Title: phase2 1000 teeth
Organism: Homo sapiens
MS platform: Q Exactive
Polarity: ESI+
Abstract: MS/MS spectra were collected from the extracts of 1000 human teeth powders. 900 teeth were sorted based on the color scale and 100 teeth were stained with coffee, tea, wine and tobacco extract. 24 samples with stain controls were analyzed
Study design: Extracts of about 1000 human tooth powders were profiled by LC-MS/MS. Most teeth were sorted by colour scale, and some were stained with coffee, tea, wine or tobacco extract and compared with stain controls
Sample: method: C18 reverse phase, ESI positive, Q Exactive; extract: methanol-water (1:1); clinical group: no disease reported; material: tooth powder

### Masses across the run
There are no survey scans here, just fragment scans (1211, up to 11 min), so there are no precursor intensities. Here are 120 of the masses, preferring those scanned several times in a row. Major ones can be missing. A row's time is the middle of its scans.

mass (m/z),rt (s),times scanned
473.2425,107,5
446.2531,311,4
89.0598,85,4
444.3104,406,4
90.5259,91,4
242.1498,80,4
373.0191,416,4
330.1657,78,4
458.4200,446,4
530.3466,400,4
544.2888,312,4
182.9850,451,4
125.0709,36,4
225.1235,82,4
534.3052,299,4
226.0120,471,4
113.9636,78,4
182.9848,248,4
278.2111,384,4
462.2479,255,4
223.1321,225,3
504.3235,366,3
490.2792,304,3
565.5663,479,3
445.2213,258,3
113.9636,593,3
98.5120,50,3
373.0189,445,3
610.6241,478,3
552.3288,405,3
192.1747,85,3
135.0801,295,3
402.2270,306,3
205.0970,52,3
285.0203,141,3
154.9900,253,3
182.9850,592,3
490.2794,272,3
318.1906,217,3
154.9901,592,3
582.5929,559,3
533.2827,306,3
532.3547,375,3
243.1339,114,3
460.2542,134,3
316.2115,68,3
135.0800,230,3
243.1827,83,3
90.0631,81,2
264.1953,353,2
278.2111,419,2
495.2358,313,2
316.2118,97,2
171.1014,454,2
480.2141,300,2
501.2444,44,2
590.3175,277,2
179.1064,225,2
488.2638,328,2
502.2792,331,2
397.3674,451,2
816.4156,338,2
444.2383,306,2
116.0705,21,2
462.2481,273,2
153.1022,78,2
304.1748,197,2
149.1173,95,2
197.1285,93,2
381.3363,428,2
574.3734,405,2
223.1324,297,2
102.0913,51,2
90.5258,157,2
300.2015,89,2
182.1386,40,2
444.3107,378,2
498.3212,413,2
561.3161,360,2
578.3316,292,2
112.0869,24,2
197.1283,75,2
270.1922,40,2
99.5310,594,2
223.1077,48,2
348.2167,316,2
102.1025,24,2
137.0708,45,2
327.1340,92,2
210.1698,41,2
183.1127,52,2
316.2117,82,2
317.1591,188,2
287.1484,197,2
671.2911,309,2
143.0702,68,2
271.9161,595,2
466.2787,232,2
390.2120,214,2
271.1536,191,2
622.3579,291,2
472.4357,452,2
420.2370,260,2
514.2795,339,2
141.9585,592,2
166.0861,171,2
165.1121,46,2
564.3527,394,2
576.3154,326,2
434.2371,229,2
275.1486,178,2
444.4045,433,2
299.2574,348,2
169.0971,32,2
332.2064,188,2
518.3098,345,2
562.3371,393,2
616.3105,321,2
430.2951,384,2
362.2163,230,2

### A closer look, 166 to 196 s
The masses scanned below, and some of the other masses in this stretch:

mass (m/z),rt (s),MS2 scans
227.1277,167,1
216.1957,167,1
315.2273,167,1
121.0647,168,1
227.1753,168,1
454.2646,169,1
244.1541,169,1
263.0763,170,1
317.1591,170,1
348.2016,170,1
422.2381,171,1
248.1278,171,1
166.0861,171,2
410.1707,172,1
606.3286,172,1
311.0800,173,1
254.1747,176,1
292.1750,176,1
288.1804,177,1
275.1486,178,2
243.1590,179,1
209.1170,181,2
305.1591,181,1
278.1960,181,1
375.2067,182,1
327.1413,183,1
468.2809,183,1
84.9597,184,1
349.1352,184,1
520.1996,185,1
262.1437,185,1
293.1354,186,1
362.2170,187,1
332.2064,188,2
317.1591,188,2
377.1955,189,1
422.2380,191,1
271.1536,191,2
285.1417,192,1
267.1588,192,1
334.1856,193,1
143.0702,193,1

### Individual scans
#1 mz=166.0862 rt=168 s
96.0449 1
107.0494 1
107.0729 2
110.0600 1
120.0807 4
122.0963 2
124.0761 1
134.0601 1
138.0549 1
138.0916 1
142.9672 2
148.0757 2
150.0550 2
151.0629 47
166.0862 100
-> Ion formula C9H12NO2+; adduct and structure open.
Annotated peaks: 120.0807 = C8H10N+ (CH2O2 lost); 150.0550 = C8H8NO2+ (CH4 lost); 151.0629 = C8H9NO2+•; 166.0862 = C9H12NO2+ precursor

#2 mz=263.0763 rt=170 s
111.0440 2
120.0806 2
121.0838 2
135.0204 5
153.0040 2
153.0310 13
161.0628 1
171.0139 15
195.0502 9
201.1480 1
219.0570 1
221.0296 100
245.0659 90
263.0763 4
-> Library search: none. Tentative formulas, best first: C10H15O8+, score 0.84; C11H11N4O4+, score 0.15. Top candidate: [M+H]+ of C10H14O8. Under C10H15O8+: fragment formulas: 245.0659 C10H13O7+, 221.0296 C7H9O8+, 195.0502 C6H11O7+. Neutral losses: H2O to 245.0659, C3H6 to 221.0296.

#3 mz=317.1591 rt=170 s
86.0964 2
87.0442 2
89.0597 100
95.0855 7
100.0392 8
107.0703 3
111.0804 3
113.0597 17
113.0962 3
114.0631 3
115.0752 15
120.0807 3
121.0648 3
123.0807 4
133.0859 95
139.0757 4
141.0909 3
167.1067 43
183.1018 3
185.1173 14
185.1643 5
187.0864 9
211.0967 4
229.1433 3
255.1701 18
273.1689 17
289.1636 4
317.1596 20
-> Ion formula probably C15H25O7+.
Annotated peaks: 89.0597 = C4H9O2+; 95.0855 = C7H11+; 113.0597 = C6H9O2+; 115.0752 = C6H11O2+; 123.0807 = C8H11O+ (C7H14O6 lost); 133.0859 = C6H13O3+ (C9H12O4 lost); 167.1067 = C10H15O2+ (C5H10O5 lost); 185.1173 = C10H17O3+ (C5H8O4 lost); 211.0967 = C11H15O4+ (C4H10O3 lost); 273.1689 = C14H25O5+ (CO2 lost); 289.1636 = C14H25O6+ (CO lost); 317.1596 = C15H25O7+ precursor

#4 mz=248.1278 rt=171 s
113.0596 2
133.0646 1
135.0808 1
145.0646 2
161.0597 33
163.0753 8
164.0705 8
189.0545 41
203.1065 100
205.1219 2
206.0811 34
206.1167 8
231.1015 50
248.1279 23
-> Ion formula C14H18NO3+; adduct and structure open.
Annotated peaks: 161.0597 = C10H9O2+ (C4H9NO lost); 163.0753 = C10H11O2+ (C4H7NO lost); 164.0705 = C9H10NO2+ (C5H8O lost); 189.0545 = C11H9O3+ (C3H9N lost); 203.1065 = C13H15O2+ (CH3NO lost); 206.0811 = C11H12NO3+ (C3H6 lost); 206.1167 = C12H16NO2+ (C2H2O lost); 231.1015 = C14H15O3+ (NH3 lost); 248.1279 = C14H18NO3+ precursor

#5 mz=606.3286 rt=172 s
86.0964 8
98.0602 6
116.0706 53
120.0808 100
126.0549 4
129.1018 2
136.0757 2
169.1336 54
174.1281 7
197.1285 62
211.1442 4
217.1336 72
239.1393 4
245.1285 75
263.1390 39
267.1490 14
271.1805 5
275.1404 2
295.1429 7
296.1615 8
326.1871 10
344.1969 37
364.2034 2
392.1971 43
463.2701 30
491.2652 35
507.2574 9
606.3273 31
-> C33H44N5O6+; most likely C33H43N5O6 as [M+H]+. No structure assigned.
Chance of each structure for C33H43N5O6 [M+H]+: CC(C)C(N)C(=O)N1CCCC1C(=O)NC(Cc1ccccc1)C(=O)NC(Cc1ccccc1)C(=O)N1CCCC1C(=O)O (in silico), p=0.22; none of these, p=0.78
Annotated peaks: 86.0964 = C5H12N+; 98.0602 = C5H8NO+; 116.0706 = C5H10NO2+; 120.0808 = C8H10N+; 126.0549 = C6H8NO2+; 169.1336 = C9H17N2O+; 174.1281 = C12H16N+; 197.1285 = C10H17N2O2+; 217.1336 = C13H17N2O+; 239.1393 = C12H19N2O3+; 245.1285 = C14H17N2O2+; 263.1390 = C14H19N2O3+; 267.1490 = C17H19N2O+; 271.1805 = C17H23N2O+; 296.1615 = C14H22N3O4+; 326.1871 = C19H24N3O2+; 344.1969 = C19H26N3O3+; 392.1971 = C23H26N3O3+; 463.2701 = C27H35N4O3+ (C6H9NO3 lost); 491.2652 = C28H35N4O4+ (C5H9NO2 lost); 507.2574 = C28H35N4O5+ (C5H9NO lost); 606.3273 = C33H44N5O6+ precursor

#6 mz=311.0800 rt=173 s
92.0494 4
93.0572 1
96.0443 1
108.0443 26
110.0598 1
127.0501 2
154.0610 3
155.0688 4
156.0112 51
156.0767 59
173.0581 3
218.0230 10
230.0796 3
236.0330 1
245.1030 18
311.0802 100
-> [M+H]+ of Sulfadimethoxine (C12H14N4O4S); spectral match. COc1cc(NS(=O)(=O)c2ccc(N)cc2)nc(OC)n1 No standard was run, so an isomer is possible.
Annotated peaks: 92.0494 = C6H6N+ (*c1ccc(N)cc1); 108.0443 = C6H6NO+; 110.0598 = C6H8NO+; 127.0501 = C5H7N2O2+ (C7H8N2O2S lost); 154.0610 = C6H8N3O2+ (*Nc1cc(OC)nc(OC)n1); 156.0112 = C6H6NO2S+ (*S(=O)(=O)c1ccc(N)cc1); 156.0767 = C6H10N3O2+ (*Nc1cc(OC)nc(OC)n1); 218.0230 = C6H8N3O4S+ (*S(=O)(=O)Nc1cc(OC)nc(OC)n1); 245.1030 = C12H13N4O2+ (H2O2S lost); 311.0802 = C12H15N4O4S+ precursor

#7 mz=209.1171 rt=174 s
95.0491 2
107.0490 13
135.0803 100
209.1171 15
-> Ion formula C12H17O3+; adduct and structure open.
Annotated peaks: 107.0490 = C7H7O+ (C5H10O2 lost); 135.0803 = C9H11O+ (C3H6O2 lost); 209.1171 = C12H17O3+ precursor

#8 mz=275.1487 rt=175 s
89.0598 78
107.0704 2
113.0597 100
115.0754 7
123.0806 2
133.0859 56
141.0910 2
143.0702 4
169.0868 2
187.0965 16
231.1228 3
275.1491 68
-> Ion formula C13H23O6+; adduct and structure open.
Annotated peaks: 89.0598 = C4H9O2+ (C9H14O4 lost); 113.0597 = C6H9O2+ (C7H14O4 lost); 115.0754 = C6H11O2+ (C7H12O4 lost); 133.0859 = C6H13O3+ (C7H10O3 lost); 143.0702 = C7H11O3+ (C6H12O3 lost); 187.0965 = C9H15O4+ (C4H8O2 lost); 275.1491 = C13H23O6+ precursor

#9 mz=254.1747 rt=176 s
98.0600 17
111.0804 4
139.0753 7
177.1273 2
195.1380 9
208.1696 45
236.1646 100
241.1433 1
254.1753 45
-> C14H24NO3+; most likely C14H23NO3 as [M+H]+. No structure assigned.
Chance of each structure for C14H23NO3 [M+H]+: CC1(C(=O)O)CCC(C(=O)N2CCCC2)C1(C)C, p=0.32; 2-[1-(2-oxo-2-pyrrolidin-1-ylethyl)cyclohexyl]acetic acid, O=C(O)CC1(CC(=O)N2CCCC2)CCCCC1, p=0.05; Myxofacycline B, CCCCCCCc1cc(CCCC(=O)O)no1, p=0.03; none of these, p=0.60
Annotated peaks: 98.0600 = C5H8NO+ (C9H16O2 lost); 139.0753 = C8H11O2+ (C6H13NO lost); 195.1380 = C12H19O2+ (C2H5NO lost); 208.1696 = C13H22NO+ (CH2O2 lost); 236.1646 = C14H22NO2+ (H2O lost); 254.1753 = C14H24NO3+ precursor

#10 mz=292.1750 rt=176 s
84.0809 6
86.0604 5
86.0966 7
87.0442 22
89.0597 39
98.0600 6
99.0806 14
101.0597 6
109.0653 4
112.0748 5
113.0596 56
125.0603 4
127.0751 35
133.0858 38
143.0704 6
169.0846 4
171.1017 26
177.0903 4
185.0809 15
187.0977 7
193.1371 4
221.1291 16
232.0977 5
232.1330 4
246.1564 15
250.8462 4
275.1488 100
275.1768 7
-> Ion formula C13H26NO6+; adduct and structure open.
Chance of each structure for C13H22O6 [M+NH4]+: O=C1CCCCCC(=O)OCCOCCOCCO1 (in silico), p=0.09; 1,4,7,10,13,16-hexaoxacyclononadeca-2,14-diene, C1=COCCOCCOCCOC=COCCCO1, p=0.04; none of these, p=0.87
Annotated peaks: 87.0442 = C4H7O2+; 89.0597 = C4H9O2+; 99.0806 = C6H11O+ (C7H15NO5 lost); 101.0597 = C5H9O2+ (C8H17NO4 lost); 113.0596 = C6H9O2+ (C7H17NO4 lost); 125.0603 = C7H9O2+; 127.0751 = C7H11O2+ (C6H15NO4 lost); 133.0858 = C6H13O3+ (C7H13NO3 lost); 143.0704 = C7H11O3+ (C6H15NO3 lost); 171.1017 = C9H15O3+ (C4H11NO3 lost); 177.0903 = C11H13O2+; 275.1488 = C13H23O6+ (NH3 lost)

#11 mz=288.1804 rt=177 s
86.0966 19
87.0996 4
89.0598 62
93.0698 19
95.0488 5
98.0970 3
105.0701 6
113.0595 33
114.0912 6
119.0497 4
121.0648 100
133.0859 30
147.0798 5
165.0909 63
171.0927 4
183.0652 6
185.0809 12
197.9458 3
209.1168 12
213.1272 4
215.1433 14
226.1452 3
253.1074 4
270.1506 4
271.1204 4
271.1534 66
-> Likely 2-[2-[2-(2-phenoxyethoxy)ethoxy]ethoxy]ethanol, OCCOCCOCCOCCOc1ccccc1 (C14H22O5, [M+NH4]+).
Chance of each structure for C14H22O5 [M+NH4]+: 2-[2-[2-(2-phenoxyethoxy)ethoxy]ethoxy]ethanol, OCCOCCOCCOCCOc1ccccc1, p=0.73; none of these, p=0.27
Annotated peaks: 89.0598 = C4H9O2+ (*CCOCCO); 93.0698 = C7H9+ (C7H17NO5 lost); 95.0488 = C6H7O+ (*Oc1ccccc1); 105.0701 = C8H9+; 113.0595 = C6H9O2+ (C8H17NO3 lost); 119.0497 = C8H7O+; 121.0648 = C8H9O+ (*CCOc1ccccc1); 133.0859 = C6H13O3+ (*CCOCCOCCO); 147.0798 = C10H11O+; 185.0809 = C9H13O4+ (C5H13NO lost); 209.1168 = C12H17O3+ (*CCOCCOCCOc1ccccc1); 271.1534 = C14H23O5+ (NH3 lost)

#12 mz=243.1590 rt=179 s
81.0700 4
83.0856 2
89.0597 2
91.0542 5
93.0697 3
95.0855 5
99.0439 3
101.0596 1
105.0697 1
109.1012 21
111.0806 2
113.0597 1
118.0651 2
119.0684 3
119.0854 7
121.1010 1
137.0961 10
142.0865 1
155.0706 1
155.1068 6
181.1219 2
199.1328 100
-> Ion formula C13H23O4+; adduct and structure open.
Chance of each structure for C13H22O4 [M+H]+: ethenyl 8-(1,3-dioxolan-2-yl)octanoate, C=COC(=O)CCCCCCCC1OCCO1, p=0.26; C=COCCOC(=O)CCCCCCCC=O (in silico), p=0.07; O=C1CCCCCCC=COCCOCCO1 (in silico), p=0.04; none of these, p=0.63
Annotated peaks: 81.0700 = C6H9+ (C7H14O4 lost); 91.0542 = C7H7+; 95.0855 = C7H11+ (C6H12O4 lost); 109.1012 = C8H13+ (C5H10O4 lost); 119.0854 = C9H11+; 137.0961 = C9H13O+ (C4H10O3 lost); 155.1068 = C9H15O2+ (C4H8O2 lost); 199.1328 = C11H19O3+ (C2H4O lost)

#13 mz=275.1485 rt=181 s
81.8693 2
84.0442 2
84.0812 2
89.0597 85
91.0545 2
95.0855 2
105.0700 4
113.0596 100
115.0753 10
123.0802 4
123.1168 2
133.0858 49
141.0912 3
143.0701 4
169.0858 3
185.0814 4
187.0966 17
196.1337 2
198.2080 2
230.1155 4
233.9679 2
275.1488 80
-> Ion formula C13H23O6+; adduct and structure open.
Annotated peaks: 89.0597 = C4H9O2+ (C9H14O4 lost); 113.0596 = C6H9O2+ (C7H14O4 lost); 115.0753 = C6H11O2+ (C7H12O4 lost); 123.0802 = C8H11O+ (C5H12O5 lost); 133.0858 = C6H13O3+ (C7H10O3 lost); 187.0966 = C9H15O4+ (C4H8O2 lost); 275.1488 = C13H23O6+ precursor

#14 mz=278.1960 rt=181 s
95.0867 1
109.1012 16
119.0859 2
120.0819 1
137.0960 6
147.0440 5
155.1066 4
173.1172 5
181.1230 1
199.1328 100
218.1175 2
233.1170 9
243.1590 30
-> C13H28NO5+; most likely C13H24O5 as [M+NH4]+. No structure assigned.
Chance of each structure for C13H24O5 [M+NH4]+: O=CCCCCCCCC(=O)OCCOCCO (in silico), p=0.13; none of these, p=0.87
Annotated peaks: 109.1012 = C8H13+; 137.0960 = C9H13O+; 173.1172 = C9H17O3+ (C4H11NO2 lost); 199.1328 = C11H19O3+; 243.1590 = C13H23O4+ (H2O + NH3 lost)

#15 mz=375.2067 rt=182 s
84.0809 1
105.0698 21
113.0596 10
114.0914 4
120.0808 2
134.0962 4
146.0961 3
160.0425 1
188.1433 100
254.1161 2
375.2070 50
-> Likely O=C(c1ccco1)N(c1ccccc1)C1CCN(CCc2ccccc2)CC1 (C24H26N2O2, [M+H]+).
Chance of each structure for C24H26N2O2 [M+H]+: O=C(c1ccco1)N(c1ccccc1)C1CCN(CCc2ccccc2)CC1, p=0.83; none of these, p=0.17
Annotated peaks: 105.0698 = C8H9+ (*CCc1ccccc1); 113.0596 = C6H9O2+; 114.0914 = C6H12NO+; 134.0962 = C9H12N+; 188.1433 = C13H18N+ (*C1CCN(CCc2ccccc2)CC1); 375.2070 = C24H27N2O2+ precursor

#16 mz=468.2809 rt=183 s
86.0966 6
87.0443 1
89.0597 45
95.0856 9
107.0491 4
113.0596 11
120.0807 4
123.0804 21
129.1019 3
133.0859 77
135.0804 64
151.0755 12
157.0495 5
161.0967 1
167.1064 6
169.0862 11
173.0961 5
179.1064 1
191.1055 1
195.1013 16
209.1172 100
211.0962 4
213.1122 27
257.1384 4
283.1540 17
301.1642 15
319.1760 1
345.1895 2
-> C21H42NO10+; most likely C21H38O10 as [M+NH4]+. No structure assigned. A better scan would help confirm this.
Annotated peaks: 89.0597 = C4H9O2+; 95.0856 = C7H11+; 107.0491 = C7H7O+; 113.0596 = C6H9O2+; 123.0804 = C8H11O+; 133.0859 = C6H13O3+; 135.0804 = C9H11O+; 151.0755 = C9H11O2+; 157.0495 = C7H9O4+; 167.1064 = C10H15O2+; 169.0862 = C9H13O3+; 173.0961 = C12H13O+; 195.1013 = C11H15O3+; 209.1172 = C12H17O3+; 213.1122 = C11H17O4+; 257.1384 = C13H21O5+

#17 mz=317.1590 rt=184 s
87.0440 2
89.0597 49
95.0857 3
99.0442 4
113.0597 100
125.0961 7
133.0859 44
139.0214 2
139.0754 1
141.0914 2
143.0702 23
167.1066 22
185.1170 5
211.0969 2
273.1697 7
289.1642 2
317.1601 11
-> Ion formula probably C15H25O7+.
Annotated peaks: 89.0597 = C4H9O2+; 99.0442 = C5H7O2+; 113.0597 = C6H9O2+; 125.0961 = C8H13O+ (C7H12O6 lost); 133.0859 = C6H13O3+ (C9H12O4 lost); 143.0702 = C7H11O3+ (C8H14O4 lost); 167.1066 = C10H15O2+ (C5H10O5 lost); 185.1170 = C10H17O3+ (C5H8O4 lost); 273.1697 = C14H25O5+ (CO2 lost); 317.1601 = C15H25O7+ precursor

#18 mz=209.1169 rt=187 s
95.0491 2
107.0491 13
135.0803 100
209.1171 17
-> Ion formula C12H17O3+; adduct and structure open.
Annotated peaks: 107.0491 = C7H7O+ (C5H10O2 lost); 135.0803 = C9H11O+ (C3H6O2 lost); 209.1171 = C12H17O3+ precursor

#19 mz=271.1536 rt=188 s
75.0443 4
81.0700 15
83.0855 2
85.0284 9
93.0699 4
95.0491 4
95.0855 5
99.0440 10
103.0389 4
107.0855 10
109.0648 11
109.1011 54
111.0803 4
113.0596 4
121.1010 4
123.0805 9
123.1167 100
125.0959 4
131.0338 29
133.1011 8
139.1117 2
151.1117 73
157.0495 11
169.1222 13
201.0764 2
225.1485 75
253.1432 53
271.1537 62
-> Ion formula C14H23O5+; adduct and structure open.
Annotated peaks: 75.0443 = C3H7O2+ (C11H16O3 lost); 81.0700 = C6H9+ (C8H14O5 lost); 85.0284 = C4H5O2+ (C10H18O3 lost); 93.0699 = C7H9+ (C7H14O5 lost); 95.0491 = C6H7O+ (C8H16O4 lost); 95.0855 = C7H11+ (C7H12O5 lost); 99.0440 = C5H7O2+ (C9H16O3 lost); 107.0855 = C8H11+ (C6H12O5 lost); 109.0648 = C7H9O+ (C7H14O4 lost); 109.1011 = C8H13+ (C6H10O5 lost); 113.0596 = C6H9O2+ (C8H14O3 lost); 123.0805 = C8H11O+ (C6H12O4 lost); 123.1167 = C9H15+ (C5H8O5 lost); 131.0338 = C5H7O4+ (C9H16O lost); 133.1011 = C10H13+ (C4H10O5 lost); 151.1117 = C10H15O+ (C4H8O4 lost); 157.0495 = C7H9O4+ (C7H14O lost); 169.1222 = C10H17O2+ (C4H6O3 lost); 225.1485 = C13H21O3+ (CH2O2 lost); 253.1432 = C14H21O4+ (H2O lost); 271.1537 = C14H23O5+ precursor

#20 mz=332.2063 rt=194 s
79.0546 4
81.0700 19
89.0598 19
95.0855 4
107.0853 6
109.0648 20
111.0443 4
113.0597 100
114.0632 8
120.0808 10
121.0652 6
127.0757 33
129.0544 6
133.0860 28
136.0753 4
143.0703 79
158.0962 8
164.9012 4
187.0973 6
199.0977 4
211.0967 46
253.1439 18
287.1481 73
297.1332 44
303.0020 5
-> C16H30NO6+; most likely C16H26O6 as [M+NH4]+. No structure assigned.
Annotated peaks: 79.0546 = C6H7+; 81.0700 = C6H9+; 89.0598 = C4H9O2+; 95.0855 = C7H11+; 107.0853 = C8H11+; 109.0648 = C7H9O+; 111.0443 = C6H7O2+; 113.0597 = C6H9O2+; 121.0652 = C8H9O+; 127.0757 = C7H11O2+; 129.0544 = C6H9O3+; 133.0860 = C6H13O3+ (C10H17NO3 lost); 143.0703 = C7H11O3+ (C9H19NO3 lost); 158.0962 = C11H12N+; 187.0973 = C9H15O4+ (C7H15NO2 lost); 253.1439 = C14H21O4+; 287.1481 = C14H23O6+ (C2H7N lost)

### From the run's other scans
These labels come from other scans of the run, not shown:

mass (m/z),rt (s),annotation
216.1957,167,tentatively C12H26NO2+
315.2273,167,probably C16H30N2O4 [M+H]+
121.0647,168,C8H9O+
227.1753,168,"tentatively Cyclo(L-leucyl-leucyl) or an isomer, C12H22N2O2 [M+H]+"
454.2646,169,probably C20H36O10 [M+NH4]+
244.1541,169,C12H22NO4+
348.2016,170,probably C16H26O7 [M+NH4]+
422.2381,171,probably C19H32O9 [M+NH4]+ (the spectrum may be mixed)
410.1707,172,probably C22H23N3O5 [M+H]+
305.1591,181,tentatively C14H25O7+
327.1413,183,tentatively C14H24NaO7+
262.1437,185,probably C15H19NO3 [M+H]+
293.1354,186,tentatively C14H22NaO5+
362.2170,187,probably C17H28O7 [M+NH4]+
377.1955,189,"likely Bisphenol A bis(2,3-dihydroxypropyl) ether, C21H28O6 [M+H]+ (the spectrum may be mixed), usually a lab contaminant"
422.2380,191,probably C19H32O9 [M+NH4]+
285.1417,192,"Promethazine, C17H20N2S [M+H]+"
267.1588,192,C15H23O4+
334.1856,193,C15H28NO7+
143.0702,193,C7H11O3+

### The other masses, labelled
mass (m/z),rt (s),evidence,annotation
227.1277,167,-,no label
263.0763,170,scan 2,no label
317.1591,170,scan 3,tentatively C15H25O7+
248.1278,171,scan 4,C14H18NO3+
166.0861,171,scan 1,C9H12NO2+
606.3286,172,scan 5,probably C33H43N5O6 [M+H]+
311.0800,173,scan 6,"putatively Sulfadimethoxine, C12H14N4O4S [M+H]+, often an added standard"
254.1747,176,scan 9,probably C14H23NO3 [M+H]+
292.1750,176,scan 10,C13H26NO6+
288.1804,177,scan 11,"likely 2-[2-[2-(2-phenoxyethoxy)ethoxy]ethoxy]ethanol, C14H22O5 [M+NH4]+, usually a lab contaminant"
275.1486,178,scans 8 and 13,C13H23O6+
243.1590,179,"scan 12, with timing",probably [M+H-H2O]+ of the molecule that gives 278.1960 (C13H24O5)
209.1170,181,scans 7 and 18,C12H17O3+
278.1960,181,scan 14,probably C13H24O5 [M+NH4]+
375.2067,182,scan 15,"likely O=C(c1ccco1)N(c1ccccc1)C1CCN(CCc2ccccc2)CC1, C24H26N2O2 [M+H]+"
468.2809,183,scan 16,probably C21H38O10 [M+NH4]+
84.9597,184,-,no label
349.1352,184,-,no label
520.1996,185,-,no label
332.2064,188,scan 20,probably C16H26O6 [M+NH4]+
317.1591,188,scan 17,tentatively C15H25O7+
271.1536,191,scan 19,C14H23O5+

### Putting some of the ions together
- At 181 s, 2 masses probably come from one molecule, C13H24O5: 278.1960 [M+NH4]+ and 243.1590 [M+H-H2O]+.